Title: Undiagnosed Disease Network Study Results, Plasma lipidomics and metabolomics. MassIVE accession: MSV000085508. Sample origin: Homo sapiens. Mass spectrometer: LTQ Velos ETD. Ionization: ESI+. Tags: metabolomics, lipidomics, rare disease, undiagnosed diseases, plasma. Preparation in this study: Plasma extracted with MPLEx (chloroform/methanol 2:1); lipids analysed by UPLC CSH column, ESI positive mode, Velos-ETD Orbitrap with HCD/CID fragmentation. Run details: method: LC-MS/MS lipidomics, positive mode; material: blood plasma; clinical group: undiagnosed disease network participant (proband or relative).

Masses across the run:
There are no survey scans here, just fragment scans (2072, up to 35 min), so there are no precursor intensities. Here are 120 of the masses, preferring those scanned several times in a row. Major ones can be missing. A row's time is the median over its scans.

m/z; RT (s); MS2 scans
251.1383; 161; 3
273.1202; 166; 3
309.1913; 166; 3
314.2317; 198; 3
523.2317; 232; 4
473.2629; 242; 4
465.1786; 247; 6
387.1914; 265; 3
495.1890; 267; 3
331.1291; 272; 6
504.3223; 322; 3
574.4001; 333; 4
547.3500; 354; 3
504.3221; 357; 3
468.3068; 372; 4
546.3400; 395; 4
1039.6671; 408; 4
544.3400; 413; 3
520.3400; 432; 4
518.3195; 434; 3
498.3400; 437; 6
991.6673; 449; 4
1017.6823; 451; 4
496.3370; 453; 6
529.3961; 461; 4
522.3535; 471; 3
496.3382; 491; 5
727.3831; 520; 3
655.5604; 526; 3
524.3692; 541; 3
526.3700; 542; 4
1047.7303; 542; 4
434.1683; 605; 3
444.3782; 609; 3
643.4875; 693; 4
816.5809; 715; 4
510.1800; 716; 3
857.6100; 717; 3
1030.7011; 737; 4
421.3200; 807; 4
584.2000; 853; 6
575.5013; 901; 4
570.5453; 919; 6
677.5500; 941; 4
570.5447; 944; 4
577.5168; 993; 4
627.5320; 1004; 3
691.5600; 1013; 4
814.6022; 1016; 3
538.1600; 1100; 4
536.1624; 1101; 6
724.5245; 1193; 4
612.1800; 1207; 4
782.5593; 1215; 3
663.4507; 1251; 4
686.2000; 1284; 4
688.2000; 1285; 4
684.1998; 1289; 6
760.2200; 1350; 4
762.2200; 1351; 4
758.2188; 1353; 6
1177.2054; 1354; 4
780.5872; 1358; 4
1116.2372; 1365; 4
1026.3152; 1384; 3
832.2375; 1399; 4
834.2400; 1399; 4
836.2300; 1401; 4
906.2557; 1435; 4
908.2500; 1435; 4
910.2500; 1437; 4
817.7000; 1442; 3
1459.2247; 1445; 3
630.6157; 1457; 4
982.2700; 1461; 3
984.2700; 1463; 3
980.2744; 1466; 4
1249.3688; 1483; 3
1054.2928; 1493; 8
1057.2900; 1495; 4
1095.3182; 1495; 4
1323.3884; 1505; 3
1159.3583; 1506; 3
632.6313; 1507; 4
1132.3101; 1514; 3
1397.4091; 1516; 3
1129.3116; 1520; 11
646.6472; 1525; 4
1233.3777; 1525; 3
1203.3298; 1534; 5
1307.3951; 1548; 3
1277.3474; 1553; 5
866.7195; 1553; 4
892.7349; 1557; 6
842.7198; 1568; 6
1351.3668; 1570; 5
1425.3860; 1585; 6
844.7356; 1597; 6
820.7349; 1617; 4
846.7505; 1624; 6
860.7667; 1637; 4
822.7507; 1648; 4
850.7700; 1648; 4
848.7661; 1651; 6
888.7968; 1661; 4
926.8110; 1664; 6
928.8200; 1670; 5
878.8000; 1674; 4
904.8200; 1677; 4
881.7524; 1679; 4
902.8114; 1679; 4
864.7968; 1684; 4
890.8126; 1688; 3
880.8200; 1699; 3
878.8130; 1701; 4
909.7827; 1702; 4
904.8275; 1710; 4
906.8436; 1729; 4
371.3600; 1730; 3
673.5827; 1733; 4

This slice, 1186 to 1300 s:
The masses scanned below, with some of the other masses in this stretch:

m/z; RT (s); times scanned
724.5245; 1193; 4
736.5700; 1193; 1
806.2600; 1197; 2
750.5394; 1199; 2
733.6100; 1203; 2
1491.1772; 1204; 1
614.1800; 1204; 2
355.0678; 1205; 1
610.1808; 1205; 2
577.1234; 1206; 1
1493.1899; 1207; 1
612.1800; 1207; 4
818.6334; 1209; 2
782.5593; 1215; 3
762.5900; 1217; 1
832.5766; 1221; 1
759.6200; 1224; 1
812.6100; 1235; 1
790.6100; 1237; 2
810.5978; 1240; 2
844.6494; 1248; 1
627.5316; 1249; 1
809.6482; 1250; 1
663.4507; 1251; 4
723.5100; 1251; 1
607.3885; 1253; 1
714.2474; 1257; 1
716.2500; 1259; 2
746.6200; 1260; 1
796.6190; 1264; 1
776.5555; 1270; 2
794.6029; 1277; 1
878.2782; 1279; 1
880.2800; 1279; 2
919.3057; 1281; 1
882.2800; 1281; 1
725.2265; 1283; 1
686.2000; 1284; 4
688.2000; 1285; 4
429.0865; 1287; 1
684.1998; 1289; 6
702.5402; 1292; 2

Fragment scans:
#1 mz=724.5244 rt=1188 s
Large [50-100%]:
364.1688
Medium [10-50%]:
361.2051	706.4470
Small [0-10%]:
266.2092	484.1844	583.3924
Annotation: Ion formula probably C41H75NO7P+. This scan alone may not settle the call.

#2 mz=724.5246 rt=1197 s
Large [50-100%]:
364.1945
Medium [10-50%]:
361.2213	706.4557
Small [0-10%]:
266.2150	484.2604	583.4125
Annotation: The ion is C41H75NO7P+. This scan alone may not settle the call. Estimated probability 0.90.

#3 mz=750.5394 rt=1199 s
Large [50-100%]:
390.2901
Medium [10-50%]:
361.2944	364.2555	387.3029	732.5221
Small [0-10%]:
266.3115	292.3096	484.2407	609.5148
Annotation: The ion is C43H77NO7P+. Estimated probability 0.97. Likely class: Glycerophospholipids. This scan alone may not settle the call.

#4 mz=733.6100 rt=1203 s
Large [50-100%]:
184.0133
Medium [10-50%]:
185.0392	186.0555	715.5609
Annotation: Ion formula probably C41H84N2O6P+. The selected precursor is its M+2 isotope peak. Estimated probability 0.62.

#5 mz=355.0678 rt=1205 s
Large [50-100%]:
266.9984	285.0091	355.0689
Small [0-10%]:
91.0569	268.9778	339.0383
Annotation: Reads as siloxane background ion. Estimated probability 0.95.

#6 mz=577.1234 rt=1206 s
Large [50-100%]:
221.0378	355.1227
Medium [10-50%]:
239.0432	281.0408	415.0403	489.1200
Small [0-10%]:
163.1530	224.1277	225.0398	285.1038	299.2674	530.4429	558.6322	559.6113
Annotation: Reads as siloxane background ion. This scan alone may not settle the call. Estimated probability 0.93.

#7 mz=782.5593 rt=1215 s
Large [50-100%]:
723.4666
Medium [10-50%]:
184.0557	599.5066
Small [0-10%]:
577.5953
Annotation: The ion is C42H82NNaO8P+. This scan alone may not settle the call. Some main peaks are unassigned, so the spectrum may be mixed.

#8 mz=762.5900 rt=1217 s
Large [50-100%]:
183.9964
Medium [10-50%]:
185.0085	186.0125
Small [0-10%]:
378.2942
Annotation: Ion formula probably C42H83NO8P+. The selected precursor is its M+2 isotope peak.

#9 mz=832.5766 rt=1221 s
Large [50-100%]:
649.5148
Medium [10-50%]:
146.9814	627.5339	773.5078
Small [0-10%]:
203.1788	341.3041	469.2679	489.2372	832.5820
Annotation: A weak lead: PC 38:4, C46H84NO8P, [M+Na]+. Estimated probability 0.50.
Peak formulas, by exact mass: 146.9814: C2H5NaO4P+; 341.3041: C21H41O3+; 489.2372: C25H39NaO6P+; 627.5339: C41H71O4+; 773.5078: C43H75NaO8P+ loss of C3H9N; 832.5820: C46H84NNaO8P+ (precursor)

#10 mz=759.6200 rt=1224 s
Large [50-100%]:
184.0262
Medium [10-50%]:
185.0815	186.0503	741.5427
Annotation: Ion formula probably C46H83N2O6+. This scan alone may not settle the call. Estimated probability 0.79.

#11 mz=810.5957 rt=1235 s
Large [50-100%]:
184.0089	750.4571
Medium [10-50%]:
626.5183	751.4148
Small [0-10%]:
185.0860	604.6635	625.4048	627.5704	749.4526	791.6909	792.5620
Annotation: Ion formula probably C46H85NO8P+. Some main peaks are unassigned, so the spectrum may be mixed.

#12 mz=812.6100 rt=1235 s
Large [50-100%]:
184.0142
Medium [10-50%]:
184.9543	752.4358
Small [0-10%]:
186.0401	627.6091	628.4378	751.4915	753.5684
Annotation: Ion formula probably C44H88NNaO8P+.

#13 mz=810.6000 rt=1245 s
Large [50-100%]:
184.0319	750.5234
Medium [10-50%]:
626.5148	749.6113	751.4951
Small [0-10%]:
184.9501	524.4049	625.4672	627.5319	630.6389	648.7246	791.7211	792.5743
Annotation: Ion formula probably C46H85NO8P+. This scan alone may not settle the call.

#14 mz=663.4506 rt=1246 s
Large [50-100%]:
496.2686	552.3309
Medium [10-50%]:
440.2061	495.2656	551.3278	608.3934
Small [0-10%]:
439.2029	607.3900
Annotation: [M+H]+ of C42H63O4P, probably Tris(2,4-di-tert-butylphenyl)phosphate, CC(C)(C)c1ccc(OP(=O)(Oc2ccc(C(C)(C)C)cc2C(C)(C)C)Oc2ccc(C(C)(C)C)cc2C(C)(C)C)c(C(C)(C)C)c1.

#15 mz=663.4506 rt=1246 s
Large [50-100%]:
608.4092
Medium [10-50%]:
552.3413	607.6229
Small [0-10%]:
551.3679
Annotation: The ion is C42H64O4P+. This scan alone may not settle the call.

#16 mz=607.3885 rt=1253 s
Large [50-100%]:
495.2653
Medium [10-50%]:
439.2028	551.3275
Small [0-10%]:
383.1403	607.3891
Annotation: Ion C38H56O4P+, likely [M+H]+ of C38H55O4P; structure open. Estimated probability 0.88.
Possible structures for C38H55O4P [M+H]+ (probability): CC(C)(C)c1ccc(OP(=O)(Oc2ccc(C(C)(C)C)cc2C(C)(C)C)Oc2ccc(C(C)(C)C)cc2C(C)(C)C)cc1 (in silico) 16%; (2-tert-butylphenyl) bis(2,4-ditert-butylphenyl) phosphate, CC(C)(C)c1ccc(OP(=O)(Oc2ccccc2C(C)(C)C)Oc2ccc(C(C)(C)C)cc2C(C)(C)C)c(C(C)(C)C)c1 4%; not listed 80%
Peak formulas, by exact mass: 439.2028: C26H32O4P+; 495.2653: C30H40O4P+; 551.3275: C34H48O4P+ loss of C4H8; 607.3891: C38H56O4P+ (precursor)

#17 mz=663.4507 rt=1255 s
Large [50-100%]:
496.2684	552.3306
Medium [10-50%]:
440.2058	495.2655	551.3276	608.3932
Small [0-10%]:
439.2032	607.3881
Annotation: [M+H]+ of C42H63O4P, probably Tris(2,4-di-tert-butylphenyl)phosphate, CC(C)(C)c1ccc(OP(=O)(Oc2ccc(C(C)(C)C)cc2C(C)(C)C)Oc2ccc(C(C)(C)C)cc2C(C)(C)C)c(C(C)(C)C)c1. Some main peaks are unassigned, so the spectrum may be mixed.

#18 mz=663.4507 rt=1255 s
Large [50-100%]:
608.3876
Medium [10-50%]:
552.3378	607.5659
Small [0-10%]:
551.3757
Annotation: The ion is C42H64O4P+. This scan alone may not settle the call. Some main peaks are unassigned, so the spectrum may be mixed.

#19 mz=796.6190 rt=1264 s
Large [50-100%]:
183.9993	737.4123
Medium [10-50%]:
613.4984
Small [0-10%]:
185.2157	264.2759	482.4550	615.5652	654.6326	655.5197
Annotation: Ion formula probably C46H87NO7P+. This scan alone may not settle the call. Estimated probability 0.81.
Peak formulas, by exact mass: 183.9993: C3H7NO6P+

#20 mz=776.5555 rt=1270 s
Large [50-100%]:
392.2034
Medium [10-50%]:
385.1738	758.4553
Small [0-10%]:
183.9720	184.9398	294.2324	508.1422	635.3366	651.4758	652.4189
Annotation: The ion is C45H79NO7P+. This scan alone may not settle the call.

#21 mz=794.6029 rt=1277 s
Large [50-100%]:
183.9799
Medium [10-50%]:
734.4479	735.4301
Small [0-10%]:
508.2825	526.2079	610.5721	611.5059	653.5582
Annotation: Ion formula probably C46H85NO7P+. This scan alone may not settle the call. Estimated probability 0.75.

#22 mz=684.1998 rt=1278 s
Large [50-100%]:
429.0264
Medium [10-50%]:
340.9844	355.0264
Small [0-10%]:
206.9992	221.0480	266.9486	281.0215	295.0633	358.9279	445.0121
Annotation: Reads as siloxane background ion. This scan alone may not settle the call. Estimated probability 0.93.

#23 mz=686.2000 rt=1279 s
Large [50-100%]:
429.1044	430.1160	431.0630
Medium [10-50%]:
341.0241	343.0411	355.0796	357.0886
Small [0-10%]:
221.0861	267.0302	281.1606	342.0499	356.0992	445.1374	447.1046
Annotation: Reads as siloxane background ion. This scan alone may not settle the call. Estimated probability 0.93.

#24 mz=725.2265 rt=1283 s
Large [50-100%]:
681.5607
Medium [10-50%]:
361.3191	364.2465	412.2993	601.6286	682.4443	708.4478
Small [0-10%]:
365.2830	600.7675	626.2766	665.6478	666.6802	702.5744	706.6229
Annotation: Ion formula probably C33H41O18+. This scan alone may not settle the call. Some main peaks are unassigned, so the spectrum may be mixed.

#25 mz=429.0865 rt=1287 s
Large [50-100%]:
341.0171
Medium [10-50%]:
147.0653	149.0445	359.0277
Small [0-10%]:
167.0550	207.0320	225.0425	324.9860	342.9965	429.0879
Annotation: Reads as siloxane background ion. Estimated probability 0.95.

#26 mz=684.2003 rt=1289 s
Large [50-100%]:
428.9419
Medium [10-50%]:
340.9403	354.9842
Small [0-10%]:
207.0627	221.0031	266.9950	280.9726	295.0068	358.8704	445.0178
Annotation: Reads as siloxane background ion. This scan alone may not settle the call. Estimated probability 0.93.

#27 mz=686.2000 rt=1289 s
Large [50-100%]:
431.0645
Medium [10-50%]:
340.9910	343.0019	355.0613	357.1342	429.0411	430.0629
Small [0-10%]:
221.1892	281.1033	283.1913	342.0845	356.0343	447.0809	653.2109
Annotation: Reads as siloxane background ion. This scan alone may not settle the call. Estimated probability 0.93.

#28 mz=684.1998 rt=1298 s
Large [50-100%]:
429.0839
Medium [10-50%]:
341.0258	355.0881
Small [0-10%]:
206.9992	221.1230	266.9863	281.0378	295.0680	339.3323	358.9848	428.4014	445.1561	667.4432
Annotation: Reads as siloxane background ion. This scan alone may not settle the call. Estimated probability 0.93.

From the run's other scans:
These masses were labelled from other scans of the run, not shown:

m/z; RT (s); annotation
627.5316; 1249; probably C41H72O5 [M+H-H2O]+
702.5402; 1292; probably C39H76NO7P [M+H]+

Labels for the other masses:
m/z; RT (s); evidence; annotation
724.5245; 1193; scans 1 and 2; tentatively C41H75NO7P+
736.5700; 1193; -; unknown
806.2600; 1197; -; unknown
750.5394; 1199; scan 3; probably C43H77NO7P+
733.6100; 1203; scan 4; perhaps an isotope peak of C41H84N2O6P+
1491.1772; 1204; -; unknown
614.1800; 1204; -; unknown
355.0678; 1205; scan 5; probably a siloxane background ion
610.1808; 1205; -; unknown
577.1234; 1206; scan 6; probably a siloxane background ion
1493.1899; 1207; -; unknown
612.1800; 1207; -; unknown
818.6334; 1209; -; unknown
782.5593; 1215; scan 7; probably C42H82NNaO8P+ (the spectrum may be mixed)
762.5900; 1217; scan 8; perhaps an isotope peak of C42H83NO8P+
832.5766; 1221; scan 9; tentatively PC 38:4, C46H84NO8P [M+Na]+
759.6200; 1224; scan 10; tentatively C46H83N2O6+
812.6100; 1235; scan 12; tentatively C44H88NNaO8P+
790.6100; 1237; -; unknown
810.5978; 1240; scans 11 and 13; tentatively C46H85NO8P+ (the spectrum may be mixed)
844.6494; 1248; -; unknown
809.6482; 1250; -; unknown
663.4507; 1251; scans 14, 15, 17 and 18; likely Tris(2,4-di-tert-butylphenyl)phosphate, C42H63O4P [M+H]+, usually a lab contaminant
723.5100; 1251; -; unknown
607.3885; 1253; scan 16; probably C38H55O4P [M+H]+
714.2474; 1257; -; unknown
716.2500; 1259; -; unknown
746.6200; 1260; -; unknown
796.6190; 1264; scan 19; tentatively C46H87NO7P+
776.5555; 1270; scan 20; probably C45H79NO7P+
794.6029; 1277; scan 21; tentatively C46H85NO7P+
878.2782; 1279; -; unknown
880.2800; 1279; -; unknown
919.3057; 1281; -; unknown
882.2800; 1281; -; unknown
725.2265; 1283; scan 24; tentatively C33H41O18+ (the spectrum may be mixed)
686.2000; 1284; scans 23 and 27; probably a siloxane background ion
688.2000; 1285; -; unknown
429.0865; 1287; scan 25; probably a siloxane background ion
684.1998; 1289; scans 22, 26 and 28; probably a siloxane background ion